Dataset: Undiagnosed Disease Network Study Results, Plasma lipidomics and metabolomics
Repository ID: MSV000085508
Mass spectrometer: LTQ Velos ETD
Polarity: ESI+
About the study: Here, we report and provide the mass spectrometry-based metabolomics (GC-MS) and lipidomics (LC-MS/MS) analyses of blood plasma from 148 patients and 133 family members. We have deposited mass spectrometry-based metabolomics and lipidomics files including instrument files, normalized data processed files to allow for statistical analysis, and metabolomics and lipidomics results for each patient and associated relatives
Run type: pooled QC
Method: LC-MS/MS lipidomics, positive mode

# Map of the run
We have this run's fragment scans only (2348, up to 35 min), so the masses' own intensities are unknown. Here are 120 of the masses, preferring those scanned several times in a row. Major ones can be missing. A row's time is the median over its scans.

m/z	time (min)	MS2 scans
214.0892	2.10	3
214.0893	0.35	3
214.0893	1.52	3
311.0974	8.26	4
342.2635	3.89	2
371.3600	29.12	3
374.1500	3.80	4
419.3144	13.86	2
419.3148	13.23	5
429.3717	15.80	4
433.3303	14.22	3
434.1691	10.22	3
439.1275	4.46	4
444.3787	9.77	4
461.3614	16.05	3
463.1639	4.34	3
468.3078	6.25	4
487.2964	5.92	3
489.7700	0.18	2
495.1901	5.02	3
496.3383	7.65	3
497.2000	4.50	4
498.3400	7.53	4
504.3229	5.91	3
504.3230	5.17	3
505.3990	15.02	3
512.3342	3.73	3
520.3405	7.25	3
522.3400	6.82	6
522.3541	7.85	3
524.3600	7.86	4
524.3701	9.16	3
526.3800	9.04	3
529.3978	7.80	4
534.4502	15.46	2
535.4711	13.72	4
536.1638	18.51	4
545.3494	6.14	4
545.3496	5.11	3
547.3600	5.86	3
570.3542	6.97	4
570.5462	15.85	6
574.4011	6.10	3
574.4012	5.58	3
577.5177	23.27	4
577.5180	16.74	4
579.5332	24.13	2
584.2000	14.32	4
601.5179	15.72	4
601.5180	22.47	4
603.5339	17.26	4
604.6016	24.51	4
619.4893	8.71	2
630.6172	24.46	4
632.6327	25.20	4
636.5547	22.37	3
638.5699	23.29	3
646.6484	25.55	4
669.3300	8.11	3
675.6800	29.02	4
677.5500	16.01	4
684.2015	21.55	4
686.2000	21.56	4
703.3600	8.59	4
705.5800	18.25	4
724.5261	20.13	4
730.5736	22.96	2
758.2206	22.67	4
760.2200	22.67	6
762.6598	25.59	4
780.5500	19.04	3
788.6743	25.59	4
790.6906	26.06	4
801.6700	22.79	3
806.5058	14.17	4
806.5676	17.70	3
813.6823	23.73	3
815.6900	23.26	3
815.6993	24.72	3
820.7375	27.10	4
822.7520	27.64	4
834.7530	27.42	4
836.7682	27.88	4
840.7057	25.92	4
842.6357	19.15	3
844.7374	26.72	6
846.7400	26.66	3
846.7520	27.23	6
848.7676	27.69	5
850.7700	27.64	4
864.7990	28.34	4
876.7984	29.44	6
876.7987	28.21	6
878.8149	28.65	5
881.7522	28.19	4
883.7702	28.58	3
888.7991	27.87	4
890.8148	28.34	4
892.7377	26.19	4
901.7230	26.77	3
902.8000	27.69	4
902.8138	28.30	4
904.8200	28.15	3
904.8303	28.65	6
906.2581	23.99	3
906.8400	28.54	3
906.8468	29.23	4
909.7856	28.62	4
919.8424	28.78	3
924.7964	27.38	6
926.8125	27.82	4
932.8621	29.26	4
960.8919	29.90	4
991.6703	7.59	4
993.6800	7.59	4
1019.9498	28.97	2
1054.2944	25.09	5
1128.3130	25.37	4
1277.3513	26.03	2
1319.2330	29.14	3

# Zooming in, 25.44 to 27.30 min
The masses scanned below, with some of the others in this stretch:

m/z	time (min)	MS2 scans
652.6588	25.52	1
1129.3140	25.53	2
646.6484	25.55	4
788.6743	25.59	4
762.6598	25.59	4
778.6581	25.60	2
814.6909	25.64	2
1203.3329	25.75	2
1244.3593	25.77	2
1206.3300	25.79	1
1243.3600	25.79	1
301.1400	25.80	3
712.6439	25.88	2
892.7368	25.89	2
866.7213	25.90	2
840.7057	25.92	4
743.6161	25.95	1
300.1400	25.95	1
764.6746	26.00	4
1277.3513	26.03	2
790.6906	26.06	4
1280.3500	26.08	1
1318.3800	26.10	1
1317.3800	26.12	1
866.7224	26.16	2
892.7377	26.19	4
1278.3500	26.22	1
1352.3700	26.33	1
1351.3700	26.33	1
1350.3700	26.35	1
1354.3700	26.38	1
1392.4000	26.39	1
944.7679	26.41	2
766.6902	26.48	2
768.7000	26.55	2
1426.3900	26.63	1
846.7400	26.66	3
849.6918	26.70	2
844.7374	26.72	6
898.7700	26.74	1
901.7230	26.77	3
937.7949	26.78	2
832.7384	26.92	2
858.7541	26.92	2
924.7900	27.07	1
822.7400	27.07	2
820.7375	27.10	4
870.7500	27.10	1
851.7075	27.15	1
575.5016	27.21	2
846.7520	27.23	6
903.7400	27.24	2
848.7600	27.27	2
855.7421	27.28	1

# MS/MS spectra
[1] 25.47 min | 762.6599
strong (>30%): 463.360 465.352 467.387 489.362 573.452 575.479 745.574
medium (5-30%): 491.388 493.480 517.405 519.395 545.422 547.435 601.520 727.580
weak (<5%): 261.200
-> Ion formula probably C47H88NO6+. Some main peaks are unassigned, so the spectrum may be mixed.

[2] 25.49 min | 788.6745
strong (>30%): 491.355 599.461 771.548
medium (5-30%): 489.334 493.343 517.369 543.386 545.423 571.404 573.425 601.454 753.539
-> Ion formula probably C49H90NO6+. Some main peaks are unassigned, so the spectrum may be mixed.

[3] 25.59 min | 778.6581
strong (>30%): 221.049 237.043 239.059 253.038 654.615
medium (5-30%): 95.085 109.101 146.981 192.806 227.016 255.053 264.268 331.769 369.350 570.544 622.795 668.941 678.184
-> Small ions: 109.101 C8H13+, 95.085 C7H11+. Formula: undetermined. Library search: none.

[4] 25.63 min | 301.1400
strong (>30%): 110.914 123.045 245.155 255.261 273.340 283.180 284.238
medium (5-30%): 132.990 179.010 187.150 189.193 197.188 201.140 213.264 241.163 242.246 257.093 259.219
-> Ion formula probably C16H22NaO4+. A better scan would help confirm this.

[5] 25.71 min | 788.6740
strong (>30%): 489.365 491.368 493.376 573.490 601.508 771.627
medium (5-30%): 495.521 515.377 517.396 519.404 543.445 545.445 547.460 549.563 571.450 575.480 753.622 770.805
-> Ion formula probably C49H90NO6+.

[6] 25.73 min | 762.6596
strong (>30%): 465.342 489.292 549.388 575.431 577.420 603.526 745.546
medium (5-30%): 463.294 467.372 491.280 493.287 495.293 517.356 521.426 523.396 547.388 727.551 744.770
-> Ion formula probably C47H88NO6+. Some main peaks are unassigned, so the spectrum may be mixed.

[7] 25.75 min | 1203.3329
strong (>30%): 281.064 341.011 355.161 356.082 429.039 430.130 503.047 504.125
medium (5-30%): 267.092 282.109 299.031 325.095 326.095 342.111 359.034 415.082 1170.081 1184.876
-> Reads as siloxane background ion. A better scan would help confirm this.

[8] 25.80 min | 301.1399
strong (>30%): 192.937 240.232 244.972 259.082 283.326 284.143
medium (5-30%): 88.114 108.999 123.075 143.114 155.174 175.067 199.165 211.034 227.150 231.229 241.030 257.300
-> Ion formula probably C16H22NaO4+. A better scan would help confirm this.

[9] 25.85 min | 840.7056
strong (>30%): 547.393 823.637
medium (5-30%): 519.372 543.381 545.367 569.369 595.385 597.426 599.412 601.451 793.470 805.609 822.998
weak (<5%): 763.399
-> Ion formula probably C53H94NO6+. Some main peaks are unassigned, so the spectrum may be mixed.

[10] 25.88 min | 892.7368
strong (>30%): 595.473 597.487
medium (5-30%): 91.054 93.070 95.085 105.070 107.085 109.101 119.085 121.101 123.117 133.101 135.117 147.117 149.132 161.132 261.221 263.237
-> Lipid: TG 54:8 (C57H94O6, [M+NH4]+).
Peak formulas, by exact mass:
91.054 = C7H7+
93.070 = C7H9+
95.085 = C7H11+
105.070 = C8H9+
107.085 = C8H11+
109.101 = C8H13+
119.085 = C9H11+
121.101 = C9H13+
123.117 = C9H15+
133.101 = C10H13+
135.117 = C10H15+
147.117 = C11H15+
149.132 = C11H17+
161.132 = C12H17+
261.221 = C18H29O+
263.237 = C18H31O+
595.473 = C39H63O4+
597.487 = C39H65O4+

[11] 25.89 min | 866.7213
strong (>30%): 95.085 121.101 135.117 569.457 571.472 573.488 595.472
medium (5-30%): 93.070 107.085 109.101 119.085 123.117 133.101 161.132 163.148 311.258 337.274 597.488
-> Level 3: TG 52:7 | C55H92O6 | [M+NH4]+.
Peak formulas, by exact mass:
93.070 = C7H9+
95.085 = C7H11+
107.085 = C8H11+
109.101 = C8H13+
119.085 = C9H11+
121.101 = C9H13+
123.117 = C9H15+
133.101 = C10H13+
135.117 = C10H15+
161.132 = C12H17+
163.148 = C12H19+
311.258 = C19H35O3+
337.274 = C21H37O3+
569.457 = C37H61O4+
571.472 = C37H63O4+
573.488 = C37H65O4+
595.472 = C39H63O4+
597.488 = C39H65O4+

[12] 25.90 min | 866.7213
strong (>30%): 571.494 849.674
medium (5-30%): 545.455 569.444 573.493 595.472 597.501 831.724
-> Composition C55H96NO6+; not identified further.

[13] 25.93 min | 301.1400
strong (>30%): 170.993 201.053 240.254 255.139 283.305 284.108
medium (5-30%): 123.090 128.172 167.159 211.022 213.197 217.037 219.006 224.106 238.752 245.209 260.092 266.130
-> Ion formula probably C16H22NaO4+. A better scan would help confirm this.

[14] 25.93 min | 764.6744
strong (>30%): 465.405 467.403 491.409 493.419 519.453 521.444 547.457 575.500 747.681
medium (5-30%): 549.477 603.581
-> Composition C47H90NO6+; not identified further.

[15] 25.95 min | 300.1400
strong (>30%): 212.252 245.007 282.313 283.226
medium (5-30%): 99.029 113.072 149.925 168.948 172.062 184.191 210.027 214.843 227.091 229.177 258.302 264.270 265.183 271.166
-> Formula: undetermined. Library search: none.

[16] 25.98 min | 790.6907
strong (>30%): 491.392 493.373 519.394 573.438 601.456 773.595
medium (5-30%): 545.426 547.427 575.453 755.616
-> Composition C49H92NO6+; not identified further. A better scan would help confirm this. Some main peaks are unassigned, so the spectrum may be mixed.

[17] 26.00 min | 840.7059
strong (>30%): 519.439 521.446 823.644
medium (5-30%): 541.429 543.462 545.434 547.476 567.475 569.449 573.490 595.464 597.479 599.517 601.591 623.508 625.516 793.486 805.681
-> Ion formula probably C53H94NO6+.

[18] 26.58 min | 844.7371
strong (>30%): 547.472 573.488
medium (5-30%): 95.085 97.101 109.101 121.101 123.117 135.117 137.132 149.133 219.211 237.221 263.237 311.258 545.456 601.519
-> triacylglycerol; TG 50:4; C53H94O6; [M+NH4]+. Only the total of carbons and double bonds is known.
Peak formulas, by exact mass:
95.085 = C7H11+
97.101 = C7H13+
109.101 = C8H13+
121.101 = C9H13+
123.117 = C9H15+
135.117 = C10H15+
137.132 = C10H17+
149.133 = C11H17+
219.211 = C16H27+
237.221 = C16H29O+
263.237 = C18H31O+
311.258 = C19H35O3+
545.456 = C35H61O4+
547.472 = C35H63O4+
573.488 = C37H65O4+
601.519 = C39H69O4+

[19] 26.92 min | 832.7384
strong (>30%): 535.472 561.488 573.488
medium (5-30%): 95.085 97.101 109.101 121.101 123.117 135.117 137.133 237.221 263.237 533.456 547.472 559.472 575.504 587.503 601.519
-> [M+NH4]+ of TG 49:3, C52H94O6 (rule-based lipid annotation).
Peak formulas, by exact mass:
95.085 = C7H11+
97.101 = C7H13+
109.101 = C8H13+
121.101 = C9H13+
123.117 = C9H15+
135.117 = C10H15+
137.133 = C10H17+
237.221 = C16H29O+
263.237 = C18H31O+
533.456 = C34H61O4+
535.472 = C34H63O4+
547.472 = C35H63O4+
559.472 = C36H63O4+
561.488 = C36H65O4+
573.488 = C37H65O4+
575.504 = C37H67O4+
587.503 = C38H67O4+
601.519 = C39H69O4+

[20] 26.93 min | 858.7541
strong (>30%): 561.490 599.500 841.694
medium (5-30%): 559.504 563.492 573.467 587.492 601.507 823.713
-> triacylglycerol; TG 51:4; C54H96O6; [M+NH4]+.
Peak formulas, by exact mass:
587.492 = C37H65NO4+•

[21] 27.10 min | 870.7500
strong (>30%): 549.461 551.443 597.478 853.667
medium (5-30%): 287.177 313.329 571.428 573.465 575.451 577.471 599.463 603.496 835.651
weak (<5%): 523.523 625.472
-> Composition C55H100NO6+; not identified further. A better scan would help confirm this. Some main peaks are unassigned, so the spectrum may be mixed.

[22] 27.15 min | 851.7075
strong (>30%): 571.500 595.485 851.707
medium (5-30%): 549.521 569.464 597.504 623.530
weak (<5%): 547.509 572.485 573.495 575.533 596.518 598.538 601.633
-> Composition C53H96NaO6+; not identified further. A better scan would help confirm this.

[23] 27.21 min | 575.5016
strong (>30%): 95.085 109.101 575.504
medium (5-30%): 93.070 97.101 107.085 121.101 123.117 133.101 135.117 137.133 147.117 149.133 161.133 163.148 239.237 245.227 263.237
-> Composition C37H67O4+; not identified further. Likely class: Glycerolipids.
Peak formulas, by exact mass:
93.070 = C7H9+
95.085 = C7H11+
97.101 = C7H13+
107.085 = C8H11+
109.101 = C8H13+
121.101 = C9H13+
123.117 = C9H15+
133.101 = C10H13+
135.117 = C10H15+
137.133 = C10H17+
147.117 = C11H15+
149.133 = C11H17+
161.133 = C12H17+
163.148 = C12H19+
239.237 = C16H31O+
245.227 = C18H29+
263.237 = C18H31O+
575.504 = C37H67O4+ (precursor)

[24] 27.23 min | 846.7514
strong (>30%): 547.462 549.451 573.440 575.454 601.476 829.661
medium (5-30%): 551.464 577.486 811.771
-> Composition C53H100NO6+; not identified further. A better scan would help confirm this.

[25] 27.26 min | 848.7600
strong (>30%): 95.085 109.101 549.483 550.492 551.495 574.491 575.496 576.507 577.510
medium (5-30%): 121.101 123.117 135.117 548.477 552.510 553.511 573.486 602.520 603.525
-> Composition C53H100NO6+; not identified further. What was isolated is the M+2 isotope of that ion.

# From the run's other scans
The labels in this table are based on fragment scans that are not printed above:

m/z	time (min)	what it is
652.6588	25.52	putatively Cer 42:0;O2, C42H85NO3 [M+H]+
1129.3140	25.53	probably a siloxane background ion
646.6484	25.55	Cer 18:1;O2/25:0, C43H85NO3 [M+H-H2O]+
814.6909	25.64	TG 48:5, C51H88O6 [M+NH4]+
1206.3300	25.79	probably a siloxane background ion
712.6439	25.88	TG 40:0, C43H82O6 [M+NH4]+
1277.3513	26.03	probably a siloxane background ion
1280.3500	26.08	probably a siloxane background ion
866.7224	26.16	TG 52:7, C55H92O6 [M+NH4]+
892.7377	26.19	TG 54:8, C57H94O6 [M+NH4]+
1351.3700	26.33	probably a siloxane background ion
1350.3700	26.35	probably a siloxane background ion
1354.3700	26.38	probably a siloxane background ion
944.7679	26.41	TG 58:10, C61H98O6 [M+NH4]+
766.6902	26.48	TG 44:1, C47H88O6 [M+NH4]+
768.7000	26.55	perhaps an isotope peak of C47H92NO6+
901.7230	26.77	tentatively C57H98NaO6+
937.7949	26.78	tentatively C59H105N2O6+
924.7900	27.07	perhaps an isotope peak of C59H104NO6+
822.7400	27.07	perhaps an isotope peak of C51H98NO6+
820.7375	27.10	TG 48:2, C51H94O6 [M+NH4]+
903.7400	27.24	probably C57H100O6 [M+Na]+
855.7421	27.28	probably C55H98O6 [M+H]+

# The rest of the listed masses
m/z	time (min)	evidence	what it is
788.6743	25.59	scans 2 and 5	tentatively C49H90NO6+ (the spectrum may be mixed)
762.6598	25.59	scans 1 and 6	tentatively C47H88NO6+ (the spectrum may be mixed)
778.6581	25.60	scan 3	unassigned
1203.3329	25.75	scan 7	probably a siloxane background ion
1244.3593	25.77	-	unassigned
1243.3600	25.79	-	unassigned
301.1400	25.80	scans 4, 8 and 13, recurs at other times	tentatively C16H22NaO4+ (perhaps background, or a peak's tail)
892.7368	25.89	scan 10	TG 54:8, C57H94O6 [M+NH4]+
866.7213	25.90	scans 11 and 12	TG 52:7, C55H92O6 [M+NH4]+
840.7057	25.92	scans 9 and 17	tentatively C53H94NO6+ (the spectrum may be mixed)
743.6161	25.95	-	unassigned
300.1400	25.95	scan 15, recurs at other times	unassigned (perhaps background, or a peak's tail)
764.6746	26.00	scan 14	probably C47H90NO6+
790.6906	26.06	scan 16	probably C49H92NO6+ (the spectrum may be mixed)
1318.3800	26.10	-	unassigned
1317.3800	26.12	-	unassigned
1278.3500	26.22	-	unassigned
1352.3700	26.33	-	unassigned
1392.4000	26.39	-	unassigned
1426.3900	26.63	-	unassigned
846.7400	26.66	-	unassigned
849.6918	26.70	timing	probably [M+Na]+ of the molecule that gives 844.7374 (TG 50:4)
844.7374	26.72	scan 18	TG 50:4, C53H94O6 [M+NH4]+
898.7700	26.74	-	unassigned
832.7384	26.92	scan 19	TG 49:3, C52H94O6 [M+NH4]+
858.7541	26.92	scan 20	TG 51:4, C54H96O6 [M+NH4]+
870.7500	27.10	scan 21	probably C55H100NO6+ (the spectrum may be mixed)
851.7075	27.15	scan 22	probably C53H96NaO6+
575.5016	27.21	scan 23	C37H67O4+
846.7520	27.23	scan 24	probably C53H100NO6+
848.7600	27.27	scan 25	perhaps an isotope peak of C53H100NO6+

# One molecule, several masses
- At 26.72 min, 2 masses probably come from one molecule, TG 50:4 (C53H94O6): 844.7374 [M+NH4]+ and 849.6918 [M+Na]+.